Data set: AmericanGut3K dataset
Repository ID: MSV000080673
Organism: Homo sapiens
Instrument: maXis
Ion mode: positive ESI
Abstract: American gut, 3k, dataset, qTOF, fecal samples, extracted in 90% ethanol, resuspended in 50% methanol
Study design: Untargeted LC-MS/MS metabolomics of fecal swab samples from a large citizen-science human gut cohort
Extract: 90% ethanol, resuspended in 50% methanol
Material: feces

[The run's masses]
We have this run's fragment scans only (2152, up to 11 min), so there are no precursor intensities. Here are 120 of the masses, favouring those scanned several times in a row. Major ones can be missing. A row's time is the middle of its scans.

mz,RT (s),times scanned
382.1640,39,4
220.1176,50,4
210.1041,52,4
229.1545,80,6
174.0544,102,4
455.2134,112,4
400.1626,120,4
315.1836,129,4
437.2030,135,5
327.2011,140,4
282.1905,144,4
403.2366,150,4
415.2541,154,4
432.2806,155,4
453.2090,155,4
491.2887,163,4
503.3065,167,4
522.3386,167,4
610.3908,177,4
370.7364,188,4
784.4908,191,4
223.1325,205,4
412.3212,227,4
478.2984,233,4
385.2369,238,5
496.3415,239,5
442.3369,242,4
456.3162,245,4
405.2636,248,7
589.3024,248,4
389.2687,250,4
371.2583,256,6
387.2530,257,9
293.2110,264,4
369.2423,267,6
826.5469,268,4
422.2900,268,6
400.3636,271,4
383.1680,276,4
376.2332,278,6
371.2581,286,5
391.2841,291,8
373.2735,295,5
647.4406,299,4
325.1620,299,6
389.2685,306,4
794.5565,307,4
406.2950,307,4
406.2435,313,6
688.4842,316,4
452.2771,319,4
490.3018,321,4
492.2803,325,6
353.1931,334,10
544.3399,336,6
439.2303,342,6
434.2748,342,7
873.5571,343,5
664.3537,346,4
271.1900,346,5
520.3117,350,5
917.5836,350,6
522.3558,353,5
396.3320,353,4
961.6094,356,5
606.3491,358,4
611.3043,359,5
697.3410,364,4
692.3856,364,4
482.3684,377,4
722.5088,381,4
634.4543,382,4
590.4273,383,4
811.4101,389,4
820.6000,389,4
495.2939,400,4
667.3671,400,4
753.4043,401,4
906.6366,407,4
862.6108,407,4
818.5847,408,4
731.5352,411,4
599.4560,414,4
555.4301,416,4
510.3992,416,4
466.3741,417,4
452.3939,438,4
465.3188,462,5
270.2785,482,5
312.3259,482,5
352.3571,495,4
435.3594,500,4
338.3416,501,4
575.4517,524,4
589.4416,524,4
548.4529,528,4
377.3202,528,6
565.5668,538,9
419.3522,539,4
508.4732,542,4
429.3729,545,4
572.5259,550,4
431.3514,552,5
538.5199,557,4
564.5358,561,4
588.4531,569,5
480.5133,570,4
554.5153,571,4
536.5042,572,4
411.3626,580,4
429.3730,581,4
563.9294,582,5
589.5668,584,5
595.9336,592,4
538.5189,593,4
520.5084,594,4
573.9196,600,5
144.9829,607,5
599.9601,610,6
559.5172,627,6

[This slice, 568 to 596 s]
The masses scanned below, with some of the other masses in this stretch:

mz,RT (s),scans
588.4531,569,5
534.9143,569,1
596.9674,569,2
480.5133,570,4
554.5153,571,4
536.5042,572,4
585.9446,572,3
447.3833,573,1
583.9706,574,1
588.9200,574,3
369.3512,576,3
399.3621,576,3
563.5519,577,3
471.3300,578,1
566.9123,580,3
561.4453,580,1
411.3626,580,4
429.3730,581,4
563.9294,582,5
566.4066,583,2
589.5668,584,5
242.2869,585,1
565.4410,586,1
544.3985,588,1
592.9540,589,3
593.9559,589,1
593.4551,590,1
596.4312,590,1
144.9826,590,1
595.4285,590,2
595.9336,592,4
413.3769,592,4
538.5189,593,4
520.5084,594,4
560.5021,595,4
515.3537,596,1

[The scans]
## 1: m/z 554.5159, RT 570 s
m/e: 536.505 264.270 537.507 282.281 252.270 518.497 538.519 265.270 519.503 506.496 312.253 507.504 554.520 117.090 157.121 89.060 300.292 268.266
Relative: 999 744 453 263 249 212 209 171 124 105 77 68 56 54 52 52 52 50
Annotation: Composition C34H68NO4+; not identified further. A better scan would help confirm this.

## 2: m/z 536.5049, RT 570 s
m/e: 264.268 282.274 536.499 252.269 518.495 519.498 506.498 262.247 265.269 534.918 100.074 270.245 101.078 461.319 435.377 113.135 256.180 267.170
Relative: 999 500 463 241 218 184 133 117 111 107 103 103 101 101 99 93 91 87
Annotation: Likely formula C34H65NO3 ([M+H]+, ion C34H66NO3+). Estimated probability 0.94. Likely class: Sphingolipids.
Assigned peaks:
  252.269: C17H34N+
  264.268: C18H34N+
  518.495: C34H64NO2+
  536.499: C34H66NO3+ (precursor)

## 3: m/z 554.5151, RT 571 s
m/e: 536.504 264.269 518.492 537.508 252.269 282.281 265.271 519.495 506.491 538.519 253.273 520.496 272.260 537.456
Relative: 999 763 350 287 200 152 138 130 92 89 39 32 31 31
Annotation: Tentative: Cer 34:1;O3 (C34H67NO4, [M+H]+). Sum composition; the individual chains are not resolved. (ceramide).
Assigned peaks:
  252.269: C17H34N+
  272.260: C16H34NO2+
  506.491: C33H64NO2+
  518.492: C34H64NO2+
  536.504: C34H66NO3+

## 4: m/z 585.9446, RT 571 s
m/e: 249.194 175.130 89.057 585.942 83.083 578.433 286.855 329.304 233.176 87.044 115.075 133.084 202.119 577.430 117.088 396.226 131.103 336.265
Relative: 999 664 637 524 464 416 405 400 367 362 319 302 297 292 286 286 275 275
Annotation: Low-mass fragments fit 87.044 C4H7O2+.

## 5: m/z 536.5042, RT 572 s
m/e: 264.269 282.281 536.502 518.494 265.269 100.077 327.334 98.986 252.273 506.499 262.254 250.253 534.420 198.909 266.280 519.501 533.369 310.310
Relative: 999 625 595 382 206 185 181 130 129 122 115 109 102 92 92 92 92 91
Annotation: Elutes with scan 3, and together they fit one molecule, C34H67NO4, as [M+H]+ there and [M+H-H2O]+ here. That would make the ion C34H66NO3+.

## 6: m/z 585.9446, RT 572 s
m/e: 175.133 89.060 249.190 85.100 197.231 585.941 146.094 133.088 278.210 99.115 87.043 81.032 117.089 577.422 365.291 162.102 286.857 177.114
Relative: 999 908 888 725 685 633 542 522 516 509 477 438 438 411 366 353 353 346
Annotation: Low-mass fragments fit 89.060 C4H9O2+, 87.043 C4H7O2+, 85.100 C6H13+.

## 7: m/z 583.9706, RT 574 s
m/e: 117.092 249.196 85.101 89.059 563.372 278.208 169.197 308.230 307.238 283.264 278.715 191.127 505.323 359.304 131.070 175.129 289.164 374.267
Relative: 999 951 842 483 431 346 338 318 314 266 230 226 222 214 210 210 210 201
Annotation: Low-mass fragments fit 117.092 C6H13O2+, 89.059 C4H9O2+, 85.101 C6H13+.

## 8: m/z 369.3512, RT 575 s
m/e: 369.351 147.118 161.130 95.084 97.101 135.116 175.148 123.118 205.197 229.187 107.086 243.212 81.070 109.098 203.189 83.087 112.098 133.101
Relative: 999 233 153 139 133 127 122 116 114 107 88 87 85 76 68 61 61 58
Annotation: Composition C27H45+; not identified further.

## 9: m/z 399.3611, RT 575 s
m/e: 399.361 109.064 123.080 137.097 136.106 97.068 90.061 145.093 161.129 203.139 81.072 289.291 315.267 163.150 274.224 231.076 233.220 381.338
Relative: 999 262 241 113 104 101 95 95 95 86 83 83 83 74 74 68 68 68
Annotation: Best ion formula, uncertain: C28H47O+.

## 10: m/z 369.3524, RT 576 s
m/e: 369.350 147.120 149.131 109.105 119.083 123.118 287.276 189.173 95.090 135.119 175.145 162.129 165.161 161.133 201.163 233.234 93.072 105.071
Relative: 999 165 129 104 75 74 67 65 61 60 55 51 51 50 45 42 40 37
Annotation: Composition C27H45+; not identified further.

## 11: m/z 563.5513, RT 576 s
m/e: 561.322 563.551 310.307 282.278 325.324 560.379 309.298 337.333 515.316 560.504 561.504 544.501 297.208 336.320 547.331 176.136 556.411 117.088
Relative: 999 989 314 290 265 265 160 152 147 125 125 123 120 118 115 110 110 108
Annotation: Unknown.

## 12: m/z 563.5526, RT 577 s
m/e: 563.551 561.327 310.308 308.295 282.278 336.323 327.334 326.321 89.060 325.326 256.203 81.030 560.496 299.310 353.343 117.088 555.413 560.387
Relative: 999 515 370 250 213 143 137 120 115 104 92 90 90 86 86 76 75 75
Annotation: Low-mass fragments fit 89.060 C4H9O2+.

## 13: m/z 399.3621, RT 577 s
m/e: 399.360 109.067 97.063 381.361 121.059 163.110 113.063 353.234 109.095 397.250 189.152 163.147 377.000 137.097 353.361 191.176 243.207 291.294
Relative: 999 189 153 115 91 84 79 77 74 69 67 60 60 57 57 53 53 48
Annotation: Composition C28H47O+; not identified further. A better scan would help confirm this.

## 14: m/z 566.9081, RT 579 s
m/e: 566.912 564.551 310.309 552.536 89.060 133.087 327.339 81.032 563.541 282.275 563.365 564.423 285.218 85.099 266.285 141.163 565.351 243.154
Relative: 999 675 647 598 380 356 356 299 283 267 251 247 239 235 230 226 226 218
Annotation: Low-mass fragments fit 141.163 C10H21+, 89.060 C4H9O2+.

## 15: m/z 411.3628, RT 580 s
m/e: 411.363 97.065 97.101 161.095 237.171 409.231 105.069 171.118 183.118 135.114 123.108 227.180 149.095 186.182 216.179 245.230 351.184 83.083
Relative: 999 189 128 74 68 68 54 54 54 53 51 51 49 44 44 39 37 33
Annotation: Best ion formula, uncertain: C29H47O+. A better scan would help confirm this. Estimated probability 0.86.
Assigned peaks:
  97.065: C6H9O+
  97.101: C7H13+
  105.069: C8H9+
  149.095: C10H13O+
  161.095: C11H13O+
  227.180: C17H23+
  411.363: C29H47O+ (precursor)
Possible structures for C29H46O [M+H]+ (probability):
  Stigmasta-4,22-dien-3-one, CCC(C=CC(C)C1CCC2C3CCC4=CC(=O)CCC4(C)C3CCC12C)C(C)C, p=14%
  CCC(=CCC(C)C)C(C)C1CCC2C3CCC4=CC(=O)CCC4(C)C3CCC12C, p=5%
  C=C(CCC(C)C1CCC2C3CCC4=CC(=O)CCC4(C)C3CCC12C)C(C)(C)C, p=5%
  Stigmasta-4,25-dien-3-one, C=C(C)C(CC)CCC(C)C1CCC2C3CCC4=CC(=O)CCC4(C)C3CCC12C, p=4%
  C=C(C)C(C)(C)CCC(C)C1CCC2C3CCC4=CC(=O)CCC4(C)C3CCC12C, p=4%
  something else, p=68%

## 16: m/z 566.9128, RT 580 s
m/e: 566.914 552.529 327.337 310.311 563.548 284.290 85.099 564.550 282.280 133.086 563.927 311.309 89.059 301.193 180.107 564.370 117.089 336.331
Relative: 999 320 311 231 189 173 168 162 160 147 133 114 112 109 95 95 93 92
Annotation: Low-mass fragments fit 133.086 C6H13O3+, 89.059 C4H9O2+.

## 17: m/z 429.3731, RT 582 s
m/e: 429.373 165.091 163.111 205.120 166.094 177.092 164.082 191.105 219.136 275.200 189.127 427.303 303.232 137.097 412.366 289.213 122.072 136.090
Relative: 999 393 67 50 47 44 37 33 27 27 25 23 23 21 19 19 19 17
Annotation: Likely formula C29H48O2 ([M+H]+, ion C29H49O2+). Estimated probability 0.73.
Assigned peaks:
  163.111: C11H15O+
  165.091: C10H13O2+
  189.127: C13H17O+
  191.105: C12H15O2+
  219.136: C14H19O2+
  275.200: C18H27O2+
  303.232: C20H31O2+
  429.373: C29H49O2+ (precursor)

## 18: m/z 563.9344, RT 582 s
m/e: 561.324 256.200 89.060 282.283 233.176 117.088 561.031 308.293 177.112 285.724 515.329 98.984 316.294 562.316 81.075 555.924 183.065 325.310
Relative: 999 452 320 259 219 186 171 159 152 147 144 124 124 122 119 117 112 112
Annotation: Low-mass fragments fit 89.060 C4H9O2+.

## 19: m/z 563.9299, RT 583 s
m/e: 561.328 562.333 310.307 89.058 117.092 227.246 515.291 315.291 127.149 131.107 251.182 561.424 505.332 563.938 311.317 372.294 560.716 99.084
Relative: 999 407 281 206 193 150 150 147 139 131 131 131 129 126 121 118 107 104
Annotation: Low-mass fragments fit 131.107 C7H15O2+, 127.149 C9H19+, 89.058 C4H9O2+.

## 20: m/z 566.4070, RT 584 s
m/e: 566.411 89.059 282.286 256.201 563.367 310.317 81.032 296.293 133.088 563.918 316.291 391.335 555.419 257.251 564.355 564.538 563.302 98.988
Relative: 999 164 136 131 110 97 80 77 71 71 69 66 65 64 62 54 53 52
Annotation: Low-mass fragments fit 89.059 C4H9O2+.

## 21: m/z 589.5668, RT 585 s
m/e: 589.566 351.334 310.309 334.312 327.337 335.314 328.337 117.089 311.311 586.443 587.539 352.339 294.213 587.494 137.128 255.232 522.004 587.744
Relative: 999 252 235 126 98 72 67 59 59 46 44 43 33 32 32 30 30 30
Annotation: Best ion formula, uncertain: C38H73N2O2+.

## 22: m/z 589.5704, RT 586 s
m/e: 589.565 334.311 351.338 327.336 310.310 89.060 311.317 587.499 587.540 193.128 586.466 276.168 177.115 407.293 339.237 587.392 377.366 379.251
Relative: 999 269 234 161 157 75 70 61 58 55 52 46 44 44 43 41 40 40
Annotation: Low-mass fragments fit 89.060 C4H9O2+.

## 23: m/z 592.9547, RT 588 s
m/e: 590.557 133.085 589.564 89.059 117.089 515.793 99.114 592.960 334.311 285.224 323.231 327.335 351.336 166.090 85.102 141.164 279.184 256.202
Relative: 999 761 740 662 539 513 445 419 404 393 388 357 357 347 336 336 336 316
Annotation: Low-mass fragments fit 141.164 C10H21+, 89.059 C4H9O2+, 85.102 C6H13+.

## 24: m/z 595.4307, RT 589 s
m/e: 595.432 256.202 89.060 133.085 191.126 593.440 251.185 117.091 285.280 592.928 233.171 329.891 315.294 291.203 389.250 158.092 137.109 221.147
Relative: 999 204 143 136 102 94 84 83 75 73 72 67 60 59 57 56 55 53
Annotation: Low-mass fragments fit 89.060 C4H9O2+.

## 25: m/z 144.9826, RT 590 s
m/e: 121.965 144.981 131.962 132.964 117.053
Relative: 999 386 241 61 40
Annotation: Best ion formula, uncertain: C5H2N2NaS+. Some main peaks are unassigned, so the spectrum may be mixed.

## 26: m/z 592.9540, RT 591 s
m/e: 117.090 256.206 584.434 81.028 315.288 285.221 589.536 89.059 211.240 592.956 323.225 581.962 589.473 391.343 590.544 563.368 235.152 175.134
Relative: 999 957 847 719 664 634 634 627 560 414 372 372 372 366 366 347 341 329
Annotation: Low-mass fragments fit 89.059 C4H9O2+.

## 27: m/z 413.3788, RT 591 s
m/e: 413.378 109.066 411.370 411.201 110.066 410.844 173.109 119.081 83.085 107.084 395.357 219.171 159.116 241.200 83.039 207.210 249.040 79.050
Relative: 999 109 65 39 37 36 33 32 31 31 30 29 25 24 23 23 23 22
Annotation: Best ion formula, uncertain: C29H49O+.

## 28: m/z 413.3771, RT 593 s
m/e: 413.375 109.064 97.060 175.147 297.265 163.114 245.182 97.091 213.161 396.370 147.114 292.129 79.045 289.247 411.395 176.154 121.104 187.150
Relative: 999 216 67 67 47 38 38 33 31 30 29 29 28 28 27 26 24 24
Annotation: Composition C29H49O+; not identified further.

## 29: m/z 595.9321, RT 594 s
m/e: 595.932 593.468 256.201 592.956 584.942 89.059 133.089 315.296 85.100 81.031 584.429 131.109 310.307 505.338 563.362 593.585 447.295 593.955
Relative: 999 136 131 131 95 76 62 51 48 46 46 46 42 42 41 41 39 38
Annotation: Low-mass fragments fit 89.059 C4H9O2+.

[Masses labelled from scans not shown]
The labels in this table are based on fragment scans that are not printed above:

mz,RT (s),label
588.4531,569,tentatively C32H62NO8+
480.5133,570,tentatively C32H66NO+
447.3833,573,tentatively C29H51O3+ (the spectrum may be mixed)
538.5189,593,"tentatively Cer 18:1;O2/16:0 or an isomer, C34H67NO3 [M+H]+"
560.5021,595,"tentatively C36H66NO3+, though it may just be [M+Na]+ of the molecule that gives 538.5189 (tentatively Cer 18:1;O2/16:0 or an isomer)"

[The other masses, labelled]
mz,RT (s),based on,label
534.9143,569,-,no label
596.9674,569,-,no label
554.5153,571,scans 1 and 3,"tentatively Cer 34:1;O3 or an isomer, C34H67NO4 [M+H]+"
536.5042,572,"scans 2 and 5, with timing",probably [M+H-H2O]+ of the molecule that gives 554.5153 (tentatively Cer 34:1;O3 or an isomer)
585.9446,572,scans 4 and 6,no label
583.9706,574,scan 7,no label
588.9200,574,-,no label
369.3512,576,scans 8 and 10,probably C27H45+
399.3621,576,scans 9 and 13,tentatively C28H47O+
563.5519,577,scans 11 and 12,no label
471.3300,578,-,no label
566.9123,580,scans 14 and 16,no label
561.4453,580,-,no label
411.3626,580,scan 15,tentatively C29H47O+
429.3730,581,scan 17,probably C29H48O2 [M+H]+
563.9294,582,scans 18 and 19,no label
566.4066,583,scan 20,no label
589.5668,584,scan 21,tentatively C38H73N2O2+
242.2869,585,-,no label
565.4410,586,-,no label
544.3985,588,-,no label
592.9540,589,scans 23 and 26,no label
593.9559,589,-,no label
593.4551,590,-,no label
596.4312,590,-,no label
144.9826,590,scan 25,tentatively C5H2N2NaS+ (the spectrum may be mixed)
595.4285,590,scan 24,no label
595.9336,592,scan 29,no label
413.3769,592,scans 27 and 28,tentatively C29H49O+
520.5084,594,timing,probably [M+H-H2O]+ of the molecule that gives 538.5189 (tentatively Cer 18:1;O2/16:0 or an isomer)
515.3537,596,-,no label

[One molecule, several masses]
- At 571 s, 2 masses probably come from one molecule, tentatively Cer 34:1;O3 or an isomer (C34H67NO4): 554.5153 [M+H]+ and 536.5042 [M+H-H2O]+.
- At 593 s, 2 masses probably come from one molecule, tentatively Cer 18:1;O2/16:0 or an isomer (C34H67NO3): 538.5189 [M+H]+ and 520.5084 [M+H-H2O]+.